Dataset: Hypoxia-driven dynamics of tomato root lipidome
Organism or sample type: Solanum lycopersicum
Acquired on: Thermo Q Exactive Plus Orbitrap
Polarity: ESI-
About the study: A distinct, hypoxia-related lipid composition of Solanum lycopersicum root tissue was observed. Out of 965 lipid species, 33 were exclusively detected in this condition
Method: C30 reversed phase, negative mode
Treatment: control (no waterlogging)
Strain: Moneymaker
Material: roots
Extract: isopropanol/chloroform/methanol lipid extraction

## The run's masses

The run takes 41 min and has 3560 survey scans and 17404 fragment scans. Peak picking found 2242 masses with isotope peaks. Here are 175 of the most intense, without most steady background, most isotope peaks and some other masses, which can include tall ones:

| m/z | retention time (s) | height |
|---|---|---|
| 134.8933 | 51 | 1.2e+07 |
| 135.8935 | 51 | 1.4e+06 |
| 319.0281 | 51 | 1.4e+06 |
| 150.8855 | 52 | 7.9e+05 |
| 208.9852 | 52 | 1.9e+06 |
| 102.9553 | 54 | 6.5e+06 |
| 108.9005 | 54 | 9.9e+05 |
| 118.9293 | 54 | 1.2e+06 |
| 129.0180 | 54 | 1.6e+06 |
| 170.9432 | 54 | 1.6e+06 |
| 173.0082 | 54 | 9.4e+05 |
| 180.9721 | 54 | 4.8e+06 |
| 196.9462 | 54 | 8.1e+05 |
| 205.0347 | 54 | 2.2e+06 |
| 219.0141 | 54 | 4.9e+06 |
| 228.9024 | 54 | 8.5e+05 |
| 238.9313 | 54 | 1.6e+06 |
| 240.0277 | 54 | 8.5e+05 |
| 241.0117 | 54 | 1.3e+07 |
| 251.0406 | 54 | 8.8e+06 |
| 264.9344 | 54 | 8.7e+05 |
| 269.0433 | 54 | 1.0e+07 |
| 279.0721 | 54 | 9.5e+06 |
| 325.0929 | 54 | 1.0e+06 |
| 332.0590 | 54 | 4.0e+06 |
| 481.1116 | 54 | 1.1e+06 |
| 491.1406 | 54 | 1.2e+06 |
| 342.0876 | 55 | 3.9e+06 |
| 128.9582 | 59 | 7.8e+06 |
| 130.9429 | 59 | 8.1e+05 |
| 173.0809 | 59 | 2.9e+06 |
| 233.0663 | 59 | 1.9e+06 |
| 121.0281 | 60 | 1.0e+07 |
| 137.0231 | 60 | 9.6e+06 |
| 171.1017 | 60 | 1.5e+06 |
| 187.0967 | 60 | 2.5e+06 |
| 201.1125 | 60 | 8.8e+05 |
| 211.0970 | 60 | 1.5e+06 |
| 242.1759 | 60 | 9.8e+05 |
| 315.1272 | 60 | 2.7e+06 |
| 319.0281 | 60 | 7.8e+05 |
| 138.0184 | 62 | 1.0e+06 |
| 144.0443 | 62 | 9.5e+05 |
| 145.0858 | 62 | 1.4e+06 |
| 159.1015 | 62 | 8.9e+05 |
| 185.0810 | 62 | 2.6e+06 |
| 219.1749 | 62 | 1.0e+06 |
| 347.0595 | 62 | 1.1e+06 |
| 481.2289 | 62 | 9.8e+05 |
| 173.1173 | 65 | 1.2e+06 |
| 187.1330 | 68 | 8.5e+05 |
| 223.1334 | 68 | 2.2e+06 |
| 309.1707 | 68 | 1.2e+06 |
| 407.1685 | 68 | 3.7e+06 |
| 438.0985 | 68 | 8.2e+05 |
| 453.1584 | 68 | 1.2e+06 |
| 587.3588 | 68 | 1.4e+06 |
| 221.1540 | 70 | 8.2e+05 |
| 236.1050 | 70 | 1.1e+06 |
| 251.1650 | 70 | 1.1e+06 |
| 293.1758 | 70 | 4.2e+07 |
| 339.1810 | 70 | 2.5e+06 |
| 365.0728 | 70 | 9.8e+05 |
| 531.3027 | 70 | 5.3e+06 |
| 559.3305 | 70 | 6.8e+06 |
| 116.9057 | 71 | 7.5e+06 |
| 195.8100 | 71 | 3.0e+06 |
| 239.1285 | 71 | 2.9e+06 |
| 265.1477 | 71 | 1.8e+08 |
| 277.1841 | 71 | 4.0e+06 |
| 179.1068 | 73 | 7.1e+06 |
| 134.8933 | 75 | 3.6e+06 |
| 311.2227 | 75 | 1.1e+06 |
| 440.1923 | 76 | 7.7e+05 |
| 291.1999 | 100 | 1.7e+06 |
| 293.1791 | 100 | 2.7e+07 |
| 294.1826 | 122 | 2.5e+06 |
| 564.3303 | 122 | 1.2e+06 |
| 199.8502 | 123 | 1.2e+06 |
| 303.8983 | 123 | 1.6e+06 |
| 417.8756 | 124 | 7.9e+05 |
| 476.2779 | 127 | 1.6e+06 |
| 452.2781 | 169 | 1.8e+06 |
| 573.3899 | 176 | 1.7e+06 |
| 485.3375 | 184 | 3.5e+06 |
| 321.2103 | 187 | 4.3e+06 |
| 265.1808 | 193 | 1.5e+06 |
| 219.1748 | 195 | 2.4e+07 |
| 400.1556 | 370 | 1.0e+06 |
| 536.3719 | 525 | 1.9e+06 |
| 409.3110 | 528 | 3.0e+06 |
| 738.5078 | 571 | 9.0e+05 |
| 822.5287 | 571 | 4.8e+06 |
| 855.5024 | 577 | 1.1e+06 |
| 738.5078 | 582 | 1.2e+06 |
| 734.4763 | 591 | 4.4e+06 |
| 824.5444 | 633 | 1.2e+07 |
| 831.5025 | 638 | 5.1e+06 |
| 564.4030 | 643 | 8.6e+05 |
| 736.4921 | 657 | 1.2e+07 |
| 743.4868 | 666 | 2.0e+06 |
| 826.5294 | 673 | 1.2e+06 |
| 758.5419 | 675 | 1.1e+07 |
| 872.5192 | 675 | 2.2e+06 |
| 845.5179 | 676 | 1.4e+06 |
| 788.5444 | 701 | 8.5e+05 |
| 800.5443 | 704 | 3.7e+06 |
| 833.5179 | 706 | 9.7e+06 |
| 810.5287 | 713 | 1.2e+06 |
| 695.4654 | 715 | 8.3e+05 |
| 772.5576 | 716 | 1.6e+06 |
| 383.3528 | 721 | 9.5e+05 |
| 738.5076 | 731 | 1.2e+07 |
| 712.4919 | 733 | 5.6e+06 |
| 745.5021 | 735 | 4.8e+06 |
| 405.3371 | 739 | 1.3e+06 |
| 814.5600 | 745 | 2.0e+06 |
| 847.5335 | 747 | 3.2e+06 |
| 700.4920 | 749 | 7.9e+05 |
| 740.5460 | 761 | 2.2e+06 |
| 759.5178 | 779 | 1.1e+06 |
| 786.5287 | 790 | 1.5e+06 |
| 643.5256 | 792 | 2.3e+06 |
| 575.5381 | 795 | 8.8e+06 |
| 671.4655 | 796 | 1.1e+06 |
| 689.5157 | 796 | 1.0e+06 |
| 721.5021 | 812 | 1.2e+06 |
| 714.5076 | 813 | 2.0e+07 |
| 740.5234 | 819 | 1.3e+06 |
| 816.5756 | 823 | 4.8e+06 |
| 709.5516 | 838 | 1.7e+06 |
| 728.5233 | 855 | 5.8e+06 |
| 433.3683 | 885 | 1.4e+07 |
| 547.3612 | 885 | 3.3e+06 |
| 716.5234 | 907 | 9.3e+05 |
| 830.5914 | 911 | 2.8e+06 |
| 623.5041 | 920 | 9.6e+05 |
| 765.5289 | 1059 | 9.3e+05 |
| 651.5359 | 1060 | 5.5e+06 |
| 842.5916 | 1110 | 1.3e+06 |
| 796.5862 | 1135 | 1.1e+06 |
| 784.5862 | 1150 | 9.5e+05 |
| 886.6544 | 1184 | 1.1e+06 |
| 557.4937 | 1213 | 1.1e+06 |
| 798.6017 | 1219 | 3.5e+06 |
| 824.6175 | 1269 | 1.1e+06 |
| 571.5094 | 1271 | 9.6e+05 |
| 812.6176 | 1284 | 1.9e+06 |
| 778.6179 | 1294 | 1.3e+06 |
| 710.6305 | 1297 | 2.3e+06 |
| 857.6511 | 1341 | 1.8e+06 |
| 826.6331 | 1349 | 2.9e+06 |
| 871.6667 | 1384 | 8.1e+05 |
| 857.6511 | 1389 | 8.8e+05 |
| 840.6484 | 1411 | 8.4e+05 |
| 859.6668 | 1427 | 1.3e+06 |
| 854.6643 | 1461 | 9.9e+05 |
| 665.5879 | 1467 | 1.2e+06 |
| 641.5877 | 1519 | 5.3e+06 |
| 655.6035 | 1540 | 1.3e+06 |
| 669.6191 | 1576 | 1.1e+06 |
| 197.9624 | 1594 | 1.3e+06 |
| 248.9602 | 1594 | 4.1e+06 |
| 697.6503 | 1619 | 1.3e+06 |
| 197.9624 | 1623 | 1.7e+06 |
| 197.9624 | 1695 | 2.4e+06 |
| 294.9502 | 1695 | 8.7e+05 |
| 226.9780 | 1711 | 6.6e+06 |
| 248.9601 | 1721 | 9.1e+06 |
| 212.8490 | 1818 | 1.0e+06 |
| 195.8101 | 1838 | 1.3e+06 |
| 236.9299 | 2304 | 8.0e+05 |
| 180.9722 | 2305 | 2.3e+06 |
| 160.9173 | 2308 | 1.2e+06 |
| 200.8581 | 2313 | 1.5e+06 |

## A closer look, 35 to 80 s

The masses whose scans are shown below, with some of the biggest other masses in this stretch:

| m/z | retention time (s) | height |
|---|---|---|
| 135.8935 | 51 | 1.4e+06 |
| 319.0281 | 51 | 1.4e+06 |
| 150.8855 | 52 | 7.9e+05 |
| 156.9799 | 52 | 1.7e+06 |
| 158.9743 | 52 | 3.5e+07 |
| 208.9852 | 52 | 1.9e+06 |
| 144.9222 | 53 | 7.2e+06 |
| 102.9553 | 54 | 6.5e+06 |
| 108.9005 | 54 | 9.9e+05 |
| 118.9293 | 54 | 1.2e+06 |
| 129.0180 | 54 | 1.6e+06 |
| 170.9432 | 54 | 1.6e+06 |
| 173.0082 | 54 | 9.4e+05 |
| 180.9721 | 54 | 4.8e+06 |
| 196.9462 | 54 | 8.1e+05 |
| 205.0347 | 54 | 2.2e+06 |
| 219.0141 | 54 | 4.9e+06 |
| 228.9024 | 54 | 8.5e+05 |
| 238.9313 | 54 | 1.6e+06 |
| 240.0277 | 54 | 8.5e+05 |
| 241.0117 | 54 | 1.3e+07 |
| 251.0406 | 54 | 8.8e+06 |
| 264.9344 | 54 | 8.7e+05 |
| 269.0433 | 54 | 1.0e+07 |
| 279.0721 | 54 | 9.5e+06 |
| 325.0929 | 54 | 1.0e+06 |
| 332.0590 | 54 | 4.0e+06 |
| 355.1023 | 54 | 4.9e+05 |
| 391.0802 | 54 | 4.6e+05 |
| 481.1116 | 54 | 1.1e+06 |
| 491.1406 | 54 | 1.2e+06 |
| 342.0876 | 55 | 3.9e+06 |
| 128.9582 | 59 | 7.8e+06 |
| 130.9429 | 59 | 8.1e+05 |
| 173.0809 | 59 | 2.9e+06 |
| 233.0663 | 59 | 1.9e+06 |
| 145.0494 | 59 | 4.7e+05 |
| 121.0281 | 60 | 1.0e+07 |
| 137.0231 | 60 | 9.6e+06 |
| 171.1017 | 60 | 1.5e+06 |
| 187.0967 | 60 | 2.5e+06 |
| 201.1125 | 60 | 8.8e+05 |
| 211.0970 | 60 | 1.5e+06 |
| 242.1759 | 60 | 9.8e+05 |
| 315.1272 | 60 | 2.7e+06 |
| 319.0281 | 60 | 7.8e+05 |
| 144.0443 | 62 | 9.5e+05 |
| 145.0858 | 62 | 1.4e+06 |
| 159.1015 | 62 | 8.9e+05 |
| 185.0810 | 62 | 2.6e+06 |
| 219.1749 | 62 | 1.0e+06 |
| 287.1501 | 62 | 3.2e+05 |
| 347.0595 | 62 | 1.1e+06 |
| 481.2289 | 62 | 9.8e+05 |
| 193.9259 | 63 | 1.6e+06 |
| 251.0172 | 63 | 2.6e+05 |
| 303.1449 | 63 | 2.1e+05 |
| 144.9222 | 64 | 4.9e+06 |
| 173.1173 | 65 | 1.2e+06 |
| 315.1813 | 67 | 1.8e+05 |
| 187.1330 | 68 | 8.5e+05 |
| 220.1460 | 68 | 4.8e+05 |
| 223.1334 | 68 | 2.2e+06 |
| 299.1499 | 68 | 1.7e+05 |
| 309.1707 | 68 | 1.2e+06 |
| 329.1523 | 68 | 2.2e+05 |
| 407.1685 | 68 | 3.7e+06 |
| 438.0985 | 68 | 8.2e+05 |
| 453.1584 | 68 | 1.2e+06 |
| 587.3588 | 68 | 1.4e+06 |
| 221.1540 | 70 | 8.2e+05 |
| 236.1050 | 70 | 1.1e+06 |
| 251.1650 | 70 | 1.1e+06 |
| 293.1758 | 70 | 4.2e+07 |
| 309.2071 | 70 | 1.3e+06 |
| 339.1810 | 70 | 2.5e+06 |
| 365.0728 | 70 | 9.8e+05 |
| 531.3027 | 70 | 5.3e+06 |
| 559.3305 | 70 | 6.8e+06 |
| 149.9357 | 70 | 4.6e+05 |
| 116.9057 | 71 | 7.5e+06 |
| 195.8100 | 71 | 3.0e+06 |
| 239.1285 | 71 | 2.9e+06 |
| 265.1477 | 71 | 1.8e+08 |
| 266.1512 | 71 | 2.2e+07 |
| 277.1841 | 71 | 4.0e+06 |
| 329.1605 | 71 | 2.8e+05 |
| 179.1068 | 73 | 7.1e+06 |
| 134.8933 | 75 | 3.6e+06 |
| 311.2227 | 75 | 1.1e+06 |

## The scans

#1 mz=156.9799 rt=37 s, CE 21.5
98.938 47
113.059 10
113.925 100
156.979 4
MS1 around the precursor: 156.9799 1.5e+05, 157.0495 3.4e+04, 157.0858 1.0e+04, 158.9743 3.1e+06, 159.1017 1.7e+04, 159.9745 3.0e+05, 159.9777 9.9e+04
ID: Likely inorganic or metal-containing ion. Confidence 0.80.

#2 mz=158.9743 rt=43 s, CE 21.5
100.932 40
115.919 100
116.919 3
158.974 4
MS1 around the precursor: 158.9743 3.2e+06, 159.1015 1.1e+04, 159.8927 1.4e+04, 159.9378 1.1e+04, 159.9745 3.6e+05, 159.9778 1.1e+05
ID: Likely inorganic or metal-containing ion. Confidence 0.80.

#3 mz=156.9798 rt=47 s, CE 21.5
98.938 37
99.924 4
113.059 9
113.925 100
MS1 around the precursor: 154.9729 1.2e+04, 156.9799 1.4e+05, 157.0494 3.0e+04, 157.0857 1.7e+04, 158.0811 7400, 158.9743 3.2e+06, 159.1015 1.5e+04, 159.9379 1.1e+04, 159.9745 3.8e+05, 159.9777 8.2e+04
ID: Likely inorganic or metal-containing ion. Confidence 0.80.

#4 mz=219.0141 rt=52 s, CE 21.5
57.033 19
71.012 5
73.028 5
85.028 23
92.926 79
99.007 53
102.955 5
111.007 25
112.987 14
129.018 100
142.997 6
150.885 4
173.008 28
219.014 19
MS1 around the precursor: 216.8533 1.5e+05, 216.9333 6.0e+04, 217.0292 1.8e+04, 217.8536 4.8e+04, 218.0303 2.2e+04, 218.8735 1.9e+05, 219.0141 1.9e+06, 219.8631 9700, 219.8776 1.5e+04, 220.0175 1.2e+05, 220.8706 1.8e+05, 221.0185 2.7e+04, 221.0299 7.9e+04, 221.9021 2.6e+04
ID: Neutral losses: CH2O2 to 173.008. Ion formula probably C7H7O8-. This ion alone may not settle the call. Some main peaks are unassigned, so the spectrum may be mixed.

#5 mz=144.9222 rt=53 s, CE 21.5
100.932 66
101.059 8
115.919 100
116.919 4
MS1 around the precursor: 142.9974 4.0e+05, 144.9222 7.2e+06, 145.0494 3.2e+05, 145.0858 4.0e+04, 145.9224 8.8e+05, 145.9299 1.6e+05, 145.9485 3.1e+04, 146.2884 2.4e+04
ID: Likely inorganic or metal-containing ion. Confidence 0.80.

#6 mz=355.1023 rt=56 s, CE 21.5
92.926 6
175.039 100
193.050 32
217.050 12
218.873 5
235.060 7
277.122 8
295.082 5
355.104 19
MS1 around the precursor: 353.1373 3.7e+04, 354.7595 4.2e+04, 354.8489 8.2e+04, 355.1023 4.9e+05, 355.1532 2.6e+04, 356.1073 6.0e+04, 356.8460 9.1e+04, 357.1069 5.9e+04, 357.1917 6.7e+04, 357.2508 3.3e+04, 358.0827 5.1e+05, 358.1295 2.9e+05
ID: Neutral losses: C6H10O5 to 193.050, C6H12O6 to 175.039. [M-H]- of C16H20O9; a weak lead is Feruloyl Hexoside, COc1cc(C=CC(=O)OC2OC(CO)C(O)C(O)C2O)ccc1O or something close to it. Confidence 0.69.

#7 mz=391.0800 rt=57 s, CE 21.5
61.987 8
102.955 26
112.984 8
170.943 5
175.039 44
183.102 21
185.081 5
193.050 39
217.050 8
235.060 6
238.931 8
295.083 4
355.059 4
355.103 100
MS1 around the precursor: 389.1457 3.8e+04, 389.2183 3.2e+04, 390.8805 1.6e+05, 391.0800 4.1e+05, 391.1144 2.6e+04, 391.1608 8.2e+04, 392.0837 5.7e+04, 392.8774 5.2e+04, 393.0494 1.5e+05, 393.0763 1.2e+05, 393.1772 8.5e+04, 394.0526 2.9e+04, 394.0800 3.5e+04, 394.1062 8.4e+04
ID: Appears at about the same time as scan 6, and the two masses fit one molecule, C16H20O9, as [M-H]- there and [M+Cl]- here. The ion is then C16H20ClO9-.

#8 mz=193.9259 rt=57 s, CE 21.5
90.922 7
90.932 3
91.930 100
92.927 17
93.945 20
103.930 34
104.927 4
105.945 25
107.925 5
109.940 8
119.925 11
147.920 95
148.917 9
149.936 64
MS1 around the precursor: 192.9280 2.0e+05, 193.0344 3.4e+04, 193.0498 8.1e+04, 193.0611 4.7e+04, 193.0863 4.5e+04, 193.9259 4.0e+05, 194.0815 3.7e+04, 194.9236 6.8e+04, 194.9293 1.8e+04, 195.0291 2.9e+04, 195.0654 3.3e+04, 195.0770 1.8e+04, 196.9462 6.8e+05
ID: Likely inorganic or metal-containing ion. Confidence 0.80.

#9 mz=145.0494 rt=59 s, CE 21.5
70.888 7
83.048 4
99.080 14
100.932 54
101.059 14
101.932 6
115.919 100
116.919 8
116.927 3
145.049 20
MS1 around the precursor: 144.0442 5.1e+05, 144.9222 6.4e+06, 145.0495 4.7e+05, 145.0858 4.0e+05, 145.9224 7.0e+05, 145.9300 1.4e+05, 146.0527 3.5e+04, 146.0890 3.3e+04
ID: Likely inorganic or metal-containing ion. Confidence 0.80. The spectrum may be mixed.

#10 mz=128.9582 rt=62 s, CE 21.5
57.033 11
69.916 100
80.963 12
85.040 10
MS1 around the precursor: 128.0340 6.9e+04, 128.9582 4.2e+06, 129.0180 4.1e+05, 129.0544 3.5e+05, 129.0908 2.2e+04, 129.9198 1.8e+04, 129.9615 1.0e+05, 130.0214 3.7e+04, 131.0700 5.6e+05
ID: Likely inorganic or metal-containing ion. Confidence 0.65.

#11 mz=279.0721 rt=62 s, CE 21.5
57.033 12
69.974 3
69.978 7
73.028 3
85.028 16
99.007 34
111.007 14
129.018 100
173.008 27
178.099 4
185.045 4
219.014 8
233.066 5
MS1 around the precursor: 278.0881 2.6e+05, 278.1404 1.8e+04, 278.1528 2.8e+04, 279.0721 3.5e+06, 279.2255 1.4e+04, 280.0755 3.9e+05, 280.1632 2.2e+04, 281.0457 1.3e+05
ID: Assigned product ions: 233.066 C9H13O7-, 219.014 C7H7O8-, 173.008 C6H5O6-. Ion formula C10H15O9-; adduct and structure open.

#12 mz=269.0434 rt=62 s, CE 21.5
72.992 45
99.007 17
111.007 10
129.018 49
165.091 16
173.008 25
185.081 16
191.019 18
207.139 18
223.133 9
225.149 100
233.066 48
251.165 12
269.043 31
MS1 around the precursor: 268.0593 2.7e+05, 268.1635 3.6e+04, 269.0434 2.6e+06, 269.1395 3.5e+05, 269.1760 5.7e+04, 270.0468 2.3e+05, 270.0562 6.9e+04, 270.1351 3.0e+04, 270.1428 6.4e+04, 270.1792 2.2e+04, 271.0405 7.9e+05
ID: Neutral losses: HCl to 233.066. Peaks explained: 233.066 C9H13O7-, 191.019 C6H7O7-, 173.008 C6H5O6-. Ion formula probably C9H14ClO7-.

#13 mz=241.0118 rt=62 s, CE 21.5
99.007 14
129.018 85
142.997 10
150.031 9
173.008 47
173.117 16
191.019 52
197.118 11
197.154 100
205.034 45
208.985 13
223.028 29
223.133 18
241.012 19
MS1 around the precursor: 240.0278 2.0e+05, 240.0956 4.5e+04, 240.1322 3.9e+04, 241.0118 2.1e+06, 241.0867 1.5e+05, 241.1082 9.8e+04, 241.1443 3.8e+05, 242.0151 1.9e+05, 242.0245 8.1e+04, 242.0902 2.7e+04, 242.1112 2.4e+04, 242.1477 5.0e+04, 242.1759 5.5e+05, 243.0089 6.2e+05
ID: Neutral losses: CH4O to 208.985, HCl to 205.034. Ion formula probably C7H10ClO7-. This ion alone may not settle the call.

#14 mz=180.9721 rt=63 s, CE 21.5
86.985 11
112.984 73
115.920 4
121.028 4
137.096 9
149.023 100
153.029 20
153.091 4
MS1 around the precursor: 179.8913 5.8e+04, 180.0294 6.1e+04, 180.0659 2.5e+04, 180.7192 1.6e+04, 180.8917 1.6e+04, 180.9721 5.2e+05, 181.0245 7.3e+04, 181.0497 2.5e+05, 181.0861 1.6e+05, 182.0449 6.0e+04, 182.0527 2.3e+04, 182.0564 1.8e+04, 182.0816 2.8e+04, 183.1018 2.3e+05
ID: Likely inorganic or metal-containing ion. A better scan would help confirm this. Confidence 0.78.

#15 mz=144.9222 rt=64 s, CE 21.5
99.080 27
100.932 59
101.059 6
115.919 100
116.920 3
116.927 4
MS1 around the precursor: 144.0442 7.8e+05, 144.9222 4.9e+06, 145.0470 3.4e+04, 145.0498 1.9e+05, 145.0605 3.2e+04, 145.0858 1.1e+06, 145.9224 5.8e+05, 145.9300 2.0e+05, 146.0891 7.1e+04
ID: Likely inorganic or metal-containing ion. Confidence 0.80.

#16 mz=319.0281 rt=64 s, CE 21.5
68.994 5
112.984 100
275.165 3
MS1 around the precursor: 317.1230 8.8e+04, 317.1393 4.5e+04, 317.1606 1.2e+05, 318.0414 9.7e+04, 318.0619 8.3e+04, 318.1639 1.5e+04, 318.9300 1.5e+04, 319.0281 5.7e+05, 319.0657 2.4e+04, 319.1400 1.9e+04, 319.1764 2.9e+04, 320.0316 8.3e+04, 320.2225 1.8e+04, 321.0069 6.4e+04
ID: Ion formula probably C9H12NaO11-. This ion alone may not settle the call. Some main peaks are unassigned, so the spectrum may be mixed.

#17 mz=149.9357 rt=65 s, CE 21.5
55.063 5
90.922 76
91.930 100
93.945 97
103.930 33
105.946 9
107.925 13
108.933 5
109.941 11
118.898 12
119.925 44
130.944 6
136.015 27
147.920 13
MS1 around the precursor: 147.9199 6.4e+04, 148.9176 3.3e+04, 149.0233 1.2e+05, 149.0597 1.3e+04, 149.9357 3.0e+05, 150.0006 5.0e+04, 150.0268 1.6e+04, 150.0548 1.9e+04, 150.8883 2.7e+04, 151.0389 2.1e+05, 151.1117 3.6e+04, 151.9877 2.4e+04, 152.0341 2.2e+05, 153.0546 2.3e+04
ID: Likely inorganic or metal-containing ion. Confidence 0.80.

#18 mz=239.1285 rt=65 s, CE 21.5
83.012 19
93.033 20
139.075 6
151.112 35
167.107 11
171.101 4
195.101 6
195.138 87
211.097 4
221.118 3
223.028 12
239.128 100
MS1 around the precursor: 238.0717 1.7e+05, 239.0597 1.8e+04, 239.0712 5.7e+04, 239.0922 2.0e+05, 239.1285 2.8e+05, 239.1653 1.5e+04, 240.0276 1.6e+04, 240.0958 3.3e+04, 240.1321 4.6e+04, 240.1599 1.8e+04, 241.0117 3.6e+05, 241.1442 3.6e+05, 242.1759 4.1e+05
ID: Neutral losses: CO2 to 195.138. Assigned ions: 211.097 C11H15O4-, 195.138 C12H19O2-, 171.101 C9H15O3-, 167.107 C10H15O2-, 139.075 C8H11O2-. Ion C13H19O4-, likely [M-H]- of C13H20O4; structure open. Confidence 0.86. The spectrum may be mixed.

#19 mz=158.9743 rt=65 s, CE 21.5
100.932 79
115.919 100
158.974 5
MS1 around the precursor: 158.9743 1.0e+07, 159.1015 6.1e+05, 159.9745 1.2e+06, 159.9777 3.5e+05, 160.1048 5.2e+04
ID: Likely inorganic or metal-containing ion. Confidence 0.80.

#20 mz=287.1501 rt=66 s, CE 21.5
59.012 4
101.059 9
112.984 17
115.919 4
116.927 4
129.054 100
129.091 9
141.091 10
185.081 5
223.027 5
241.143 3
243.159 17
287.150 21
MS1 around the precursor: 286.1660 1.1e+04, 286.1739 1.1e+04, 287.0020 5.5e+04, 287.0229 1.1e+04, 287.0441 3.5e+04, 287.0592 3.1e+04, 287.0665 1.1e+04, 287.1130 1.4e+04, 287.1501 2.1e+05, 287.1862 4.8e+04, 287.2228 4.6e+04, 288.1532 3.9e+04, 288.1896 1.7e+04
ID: Ion formula C14H23O6-; adduct and structure open. This ion alone may not settle the call. The spectrum may be mixed.

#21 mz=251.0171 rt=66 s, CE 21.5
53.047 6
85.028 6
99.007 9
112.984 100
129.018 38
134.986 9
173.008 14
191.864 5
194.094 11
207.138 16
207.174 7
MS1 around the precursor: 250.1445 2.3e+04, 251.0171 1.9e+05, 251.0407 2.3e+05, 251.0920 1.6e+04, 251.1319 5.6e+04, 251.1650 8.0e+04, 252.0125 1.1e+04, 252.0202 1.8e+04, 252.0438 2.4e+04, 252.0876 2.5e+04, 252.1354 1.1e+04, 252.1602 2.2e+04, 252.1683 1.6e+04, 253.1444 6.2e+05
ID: Ion formula C9H6F3O5-; adduct and structure open. This ion alone may not settle the call. The spectrum may be mixed.

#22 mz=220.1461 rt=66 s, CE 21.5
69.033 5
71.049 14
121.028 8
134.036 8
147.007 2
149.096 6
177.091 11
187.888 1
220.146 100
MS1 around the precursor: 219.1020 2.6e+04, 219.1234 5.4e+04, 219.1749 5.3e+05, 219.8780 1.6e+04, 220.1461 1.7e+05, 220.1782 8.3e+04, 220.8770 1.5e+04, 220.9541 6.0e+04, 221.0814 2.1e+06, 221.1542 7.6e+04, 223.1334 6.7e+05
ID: Candidate ion formulas, none certain: C12H18N3O-, score 0.59. If right, neutral C12H19N3O, [M-H]-. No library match.

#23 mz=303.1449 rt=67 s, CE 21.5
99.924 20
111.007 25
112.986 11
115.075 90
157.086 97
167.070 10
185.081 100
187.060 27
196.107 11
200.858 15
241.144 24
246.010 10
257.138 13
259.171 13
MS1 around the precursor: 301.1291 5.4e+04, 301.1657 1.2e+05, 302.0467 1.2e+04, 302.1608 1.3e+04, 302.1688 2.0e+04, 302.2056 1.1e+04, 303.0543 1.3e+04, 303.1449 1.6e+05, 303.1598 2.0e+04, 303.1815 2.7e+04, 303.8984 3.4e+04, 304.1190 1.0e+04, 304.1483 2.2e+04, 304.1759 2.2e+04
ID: Assigned ions: 185.081 C9H13O4-, 157.086 C8H13O3-. Ion formula C14H23O7-; adduct and structure open. Confidence 0.99. Class: Carboxylic acids and derivatives.

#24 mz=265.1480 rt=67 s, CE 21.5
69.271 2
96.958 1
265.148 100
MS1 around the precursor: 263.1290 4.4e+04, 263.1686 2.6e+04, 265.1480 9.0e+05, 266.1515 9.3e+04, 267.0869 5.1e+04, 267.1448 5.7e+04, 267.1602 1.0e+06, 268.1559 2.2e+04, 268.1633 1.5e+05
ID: Ion formula C12H25O4S-; adduct and structure open. A better scan would help confirm this.

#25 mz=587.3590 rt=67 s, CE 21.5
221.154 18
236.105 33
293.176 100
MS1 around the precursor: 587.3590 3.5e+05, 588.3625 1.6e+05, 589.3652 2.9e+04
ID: Ion formula probably C34H51O8-. Confidence 0.77.

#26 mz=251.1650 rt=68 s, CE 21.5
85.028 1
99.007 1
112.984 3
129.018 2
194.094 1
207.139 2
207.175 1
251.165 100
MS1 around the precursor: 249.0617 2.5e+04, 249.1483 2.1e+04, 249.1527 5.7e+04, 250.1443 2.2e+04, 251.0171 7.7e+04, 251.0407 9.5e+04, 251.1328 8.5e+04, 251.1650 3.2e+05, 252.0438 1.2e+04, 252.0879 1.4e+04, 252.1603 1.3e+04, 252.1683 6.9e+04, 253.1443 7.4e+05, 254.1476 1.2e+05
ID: Neutral losses: CO2 to 207.175. Ion formula C15H23O3-; adduct and structure open.

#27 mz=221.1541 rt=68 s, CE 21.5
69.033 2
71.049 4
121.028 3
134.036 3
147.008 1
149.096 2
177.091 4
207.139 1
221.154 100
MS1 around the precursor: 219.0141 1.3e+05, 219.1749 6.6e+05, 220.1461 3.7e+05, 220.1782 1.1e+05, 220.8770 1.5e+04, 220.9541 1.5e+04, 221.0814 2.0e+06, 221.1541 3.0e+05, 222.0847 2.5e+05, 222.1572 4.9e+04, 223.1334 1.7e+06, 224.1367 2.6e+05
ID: Appears at about the same time as scan 25, which has this ion among its fragments, so it may be a piece broken off in the ion source. From this scan alone: Ion formula probably C14H21O2-. A better scan would help confirm this. The spectrum may be mixed.

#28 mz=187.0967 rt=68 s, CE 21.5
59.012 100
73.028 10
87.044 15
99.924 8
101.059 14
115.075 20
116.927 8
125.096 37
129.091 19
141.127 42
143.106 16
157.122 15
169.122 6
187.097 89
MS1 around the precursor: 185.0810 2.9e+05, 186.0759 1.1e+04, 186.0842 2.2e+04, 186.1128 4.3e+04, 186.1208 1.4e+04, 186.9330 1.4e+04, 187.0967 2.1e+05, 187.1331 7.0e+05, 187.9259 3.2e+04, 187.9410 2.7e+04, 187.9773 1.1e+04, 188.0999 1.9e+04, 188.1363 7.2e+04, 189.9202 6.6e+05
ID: Ion formula probably C9H15O4-. The spectrum may be mixed.

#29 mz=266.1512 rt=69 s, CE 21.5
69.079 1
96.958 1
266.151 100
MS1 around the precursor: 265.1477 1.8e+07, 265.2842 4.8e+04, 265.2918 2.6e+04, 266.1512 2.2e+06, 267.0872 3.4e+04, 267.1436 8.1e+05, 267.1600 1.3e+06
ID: Ion formula C12H25O4S-; adduct and structure open. What was isolated is the M+1 isotope of that ion.

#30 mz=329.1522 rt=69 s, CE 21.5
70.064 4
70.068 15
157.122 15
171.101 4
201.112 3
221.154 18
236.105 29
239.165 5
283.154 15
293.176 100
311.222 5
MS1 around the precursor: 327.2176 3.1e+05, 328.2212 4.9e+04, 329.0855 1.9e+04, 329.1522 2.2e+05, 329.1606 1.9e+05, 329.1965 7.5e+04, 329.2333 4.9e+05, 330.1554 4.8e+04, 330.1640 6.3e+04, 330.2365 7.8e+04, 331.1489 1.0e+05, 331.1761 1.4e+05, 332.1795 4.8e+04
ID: Neutral losses: HCl to 293.176. Assigned ions: 293.176 C17H25O4-, 221.154 C14H21O2-. Ion C17H26ClO4-, likely [M+Cl]- of C17H26O4; structure open. Confidence 0.75. The spectrum may be mixed.

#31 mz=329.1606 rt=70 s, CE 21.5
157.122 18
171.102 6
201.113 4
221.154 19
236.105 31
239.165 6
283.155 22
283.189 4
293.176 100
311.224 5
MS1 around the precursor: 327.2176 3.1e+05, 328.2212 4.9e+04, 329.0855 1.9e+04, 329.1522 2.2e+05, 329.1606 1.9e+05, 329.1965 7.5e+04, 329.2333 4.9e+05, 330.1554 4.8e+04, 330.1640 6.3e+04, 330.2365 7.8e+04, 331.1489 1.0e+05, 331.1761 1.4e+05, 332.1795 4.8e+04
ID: Ion formula probably C16H25O7-. A better scan would help confirm this. The spectrum may be mixed.

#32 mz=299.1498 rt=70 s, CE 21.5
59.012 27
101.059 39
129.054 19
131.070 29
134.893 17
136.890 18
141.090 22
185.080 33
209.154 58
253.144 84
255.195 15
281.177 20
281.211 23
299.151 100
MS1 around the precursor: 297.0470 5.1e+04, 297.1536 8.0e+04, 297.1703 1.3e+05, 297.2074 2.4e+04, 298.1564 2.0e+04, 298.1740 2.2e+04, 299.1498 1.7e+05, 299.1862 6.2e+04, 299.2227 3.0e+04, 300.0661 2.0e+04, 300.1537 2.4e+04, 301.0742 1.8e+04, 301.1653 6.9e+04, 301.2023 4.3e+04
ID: Neutral losses: CH2O2 to 253.144. Assigned ions: 253.144 C14H21O4-, 209.154 C13H21O2-. Ion formula C15H23O6-; adduct and structure open.

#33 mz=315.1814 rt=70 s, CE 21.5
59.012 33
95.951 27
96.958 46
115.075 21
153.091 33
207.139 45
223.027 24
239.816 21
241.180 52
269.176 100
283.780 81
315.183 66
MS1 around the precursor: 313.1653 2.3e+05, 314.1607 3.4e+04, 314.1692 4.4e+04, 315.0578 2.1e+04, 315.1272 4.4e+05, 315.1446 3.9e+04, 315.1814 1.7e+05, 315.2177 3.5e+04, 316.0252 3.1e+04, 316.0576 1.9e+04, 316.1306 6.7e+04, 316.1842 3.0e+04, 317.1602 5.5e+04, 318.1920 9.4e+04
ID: Neutral losses: CH2O2 to 269.176, C2H2O3 to 241.180. Fragments: 269.176 C15H25O4-, 241.180 C14H25O3-, 207.139 C13H19O2-. Ion formula probably C16H27O6-. The spectrum may be mixed.

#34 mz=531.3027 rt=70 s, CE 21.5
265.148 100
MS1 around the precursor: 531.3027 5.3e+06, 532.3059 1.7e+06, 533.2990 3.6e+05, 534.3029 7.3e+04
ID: Ion formula C24H51O8S2-; adduct and structure open. Confidence 0.98. Class: Organic sulfuric acids and derivatives. This ion alone may not settle the call.

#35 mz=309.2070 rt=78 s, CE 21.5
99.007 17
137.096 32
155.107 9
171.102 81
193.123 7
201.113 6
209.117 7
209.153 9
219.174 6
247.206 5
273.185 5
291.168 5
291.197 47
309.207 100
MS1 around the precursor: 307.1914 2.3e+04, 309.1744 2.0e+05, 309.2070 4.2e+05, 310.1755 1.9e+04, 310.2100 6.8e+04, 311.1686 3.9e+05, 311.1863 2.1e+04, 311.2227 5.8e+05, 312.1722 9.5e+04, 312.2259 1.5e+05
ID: Assigned product ions: 291.197 C18H27O3-, 219.174 C15H23O-, 201.113 C10H17O4-, 193.123 C12H17O2-, 171.102 C9H15O3-, 155.107 C9H15O2-. Ion formula C18H29O4-; adduct and structure open. Confidence 1.00. Class: Fatty Acyls.

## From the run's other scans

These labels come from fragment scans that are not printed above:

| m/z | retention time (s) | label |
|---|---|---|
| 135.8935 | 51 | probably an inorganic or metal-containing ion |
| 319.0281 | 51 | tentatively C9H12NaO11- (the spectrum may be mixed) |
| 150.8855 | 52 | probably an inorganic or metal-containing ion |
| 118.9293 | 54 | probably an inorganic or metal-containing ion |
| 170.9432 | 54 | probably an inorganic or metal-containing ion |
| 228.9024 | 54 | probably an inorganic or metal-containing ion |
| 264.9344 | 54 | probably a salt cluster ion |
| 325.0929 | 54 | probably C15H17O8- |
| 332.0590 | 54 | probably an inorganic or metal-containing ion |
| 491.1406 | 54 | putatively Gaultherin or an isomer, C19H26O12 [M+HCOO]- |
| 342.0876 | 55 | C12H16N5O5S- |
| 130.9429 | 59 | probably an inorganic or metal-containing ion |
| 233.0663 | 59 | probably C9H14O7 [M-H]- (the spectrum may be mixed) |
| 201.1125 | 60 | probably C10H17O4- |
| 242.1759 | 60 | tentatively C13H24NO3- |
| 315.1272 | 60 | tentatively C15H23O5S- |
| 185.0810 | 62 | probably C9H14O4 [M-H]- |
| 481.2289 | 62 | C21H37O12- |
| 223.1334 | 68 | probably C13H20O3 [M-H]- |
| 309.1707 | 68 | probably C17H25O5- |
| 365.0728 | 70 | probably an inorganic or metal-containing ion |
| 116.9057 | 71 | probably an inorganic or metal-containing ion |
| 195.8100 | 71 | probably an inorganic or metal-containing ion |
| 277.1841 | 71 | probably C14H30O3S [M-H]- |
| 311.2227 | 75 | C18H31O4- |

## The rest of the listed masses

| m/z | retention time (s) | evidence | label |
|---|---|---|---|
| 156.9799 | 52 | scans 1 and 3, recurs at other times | probably an inorganic or metal-containing ion (perhaps background, or a peak's tail) |
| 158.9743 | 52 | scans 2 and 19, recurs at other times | probably an inorganic or metal-containing ion (perhaps background, or a peak's tail) |
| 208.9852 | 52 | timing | probably an in-source fragment of the molecule that gives 241.0117 (tentatively C7H10O7) |
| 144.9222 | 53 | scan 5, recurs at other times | probably an inorganic or metal-containing ion (perhaps background, or a peak's tail) |
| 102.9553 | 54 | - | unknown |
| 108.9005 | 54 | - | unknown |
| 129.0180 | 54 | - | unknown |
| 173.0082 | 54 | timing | probably an in-source fragment of the molecule that gives 241.0117 (tentatively C7H10O7) |
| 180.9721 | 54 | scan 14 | probably an inorganic or metal-containing ion |
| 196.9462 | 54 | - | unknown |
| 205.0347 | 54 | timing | probably [M-H]- of the molecule that gives 241.0117 (tentatively C7H10O7) |
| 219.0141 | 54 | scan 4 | tentatively C7H7O8- (the spectrum may be mixed) |
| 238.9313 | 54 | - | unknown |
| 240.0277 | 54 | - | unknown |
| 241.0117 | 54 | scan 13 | tentatively C7H10ClO7-, which with 205.0347, 251.0406, 173.0082 and 208.9852 fits [M+Cl]- of C7H10O7 |
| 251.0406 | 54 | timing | probably [M+HCOO]- of the molecule that gives 241.0117 (tentatively C7H10O7) |
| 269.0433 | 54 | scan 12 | tentatively C9H14ClO7- |
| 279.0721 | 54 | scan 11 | probably C10H15O9- |
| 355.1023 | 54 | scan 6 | tentatively Feruloyl Hexoside or an isomer, C16H20O9 [M-H]- |
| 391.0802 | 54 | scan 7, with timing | probably [M+Cl]- of the molecule that gives 355.1023 (tentatively Feruloyl Hexoside or an isomer) |
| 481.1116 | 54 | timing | probably [M+Cl]- of the molecule that gives 491.1406 (putatively Gaultherin or an isomer) |
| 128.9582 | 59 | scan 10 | probably an inorganic or metal-containing ion |
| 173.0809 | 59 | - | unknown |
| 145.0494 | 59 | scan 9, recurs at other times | probably an inorganic or metal-containing ion (perhaps background, or a peak's tail) |
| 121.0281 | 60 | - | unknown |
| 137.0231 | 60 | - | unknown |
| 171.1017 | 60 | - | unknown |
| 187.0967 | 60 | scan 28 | tentatively C9H15O4- (the spectrum may be mixed) |
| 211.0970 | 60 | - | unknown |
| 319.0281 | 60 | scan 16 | tentatively C9H12NaO11- (the spectrum may be mixed) |
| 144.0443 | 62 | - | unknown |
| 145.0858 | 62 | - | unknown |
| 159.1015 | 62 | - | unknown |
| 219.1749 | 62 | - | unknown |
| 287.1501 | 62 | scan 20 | probably C14H23O6- (the spectrum may be mixed) |
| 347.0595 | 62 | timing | probably [M+CF3COO]- of the molecule that gives 233.0663 (C9H14O7) |
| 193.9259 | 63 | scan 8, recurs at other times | probably an inorganic or metal-containing ion (perhaps background, or a peak's tail) |
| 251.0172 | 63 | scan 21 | probably C9H6F3O5- (the spectrum may be mixed) |
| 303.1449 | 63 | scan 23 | C14H23O7- |
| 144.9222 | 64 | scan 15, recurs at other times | probably an inorganic or metal-containing ion (perhaps background, or a peak's tail) |
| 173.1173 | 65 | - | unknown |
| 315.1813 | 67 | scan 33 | tentatively C16H27O6- (the spectrum may be mixed) |
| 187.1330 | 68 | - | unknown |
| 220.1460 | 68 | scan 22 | unknown |
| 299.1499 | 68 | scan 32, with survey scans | probably an isotope peak of 297.1530, and not the ion that its scan alone suggests |
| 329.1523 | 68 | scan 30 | probably C17H26O4 [M+Cl]- (the spectrum may be mixed) |
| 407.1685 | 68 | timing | probably [M+CF3COO]- of the molecule that gives 329.1523 (C17H26O4) |
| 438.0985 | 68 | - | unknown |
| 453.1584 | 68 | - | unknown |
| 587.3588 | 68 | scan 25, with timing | probably [2M-H]- of the molecule that gives 329.1523 (C17H26O4) |
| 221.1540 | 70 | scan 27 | tentatively C14H21O2- (the spectrum may be mixed) |
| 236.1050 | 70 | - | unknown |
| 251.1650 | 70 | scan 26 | probably C15H23O3- |
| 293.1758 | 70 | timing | probably [M-H]- of the molecule that gives 329.1523 (C17H26O4) |
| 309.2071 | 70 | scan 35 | C18H29O4- |
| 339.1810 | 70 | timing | probably [M+HCOO]- of the molecule that gives 329.1523 (C17H26O4) |
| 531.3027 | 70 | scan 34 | probably C24H51O8S2- |
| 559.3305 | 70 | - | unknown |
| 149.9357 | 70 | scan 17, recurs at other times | probably an inorganic or metal-containing ion (perhaps background, or a peak's tail) |
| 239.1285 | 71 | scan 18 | probably C13H20O4 [M-H]- (the spectrum may be mixed) |
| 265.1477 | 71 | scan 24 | probably C12H25O4S- |
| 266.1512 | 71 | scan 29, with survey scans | probably an isotope peak of 265.1477 |
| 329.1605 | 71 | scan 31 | tentatively C16H25O7- (the spectrum may be mixed) |
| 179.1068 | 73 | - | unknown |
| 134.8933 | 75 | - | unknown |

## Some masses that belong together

- At 54 s, 2 masses probably come from one molecule, putatively Gaultherin or an isomer (C19H26O12): 491.1406 [M+HCOO]- and 481.1116 [M+Cl]-.
- At 54 s, 2 masses probably come from one molecule, tentatively Feruloyl Hexoside or an isomer (C16H20O9): 355.1023 [M-H]- and 391.0802 [M+Cl]-.
- At 54 s, 5 masses probably come from one molecule, C7H10O7: 241.0117 [M+Cl]-, 205.0347 [M-H]-, 251.0406 [M+HCOO]-, 173.0082 fragment and 208.9852 fragment.
- At 59 s, 2 masses probably come from one molecule, C9H14O7: 233.0663 [M-H]- and 347.0595 [M+CF3COO]-.
- At 68 s, 5 masses probably come from one molecule, C17H26O4: 329.1523 [M+Cl]-, 293.1758 [M-H]-, 339.1810 [M+HCOO]-, 407.1685 [M+CF3COO]- and 587.3588 [2M-H]-.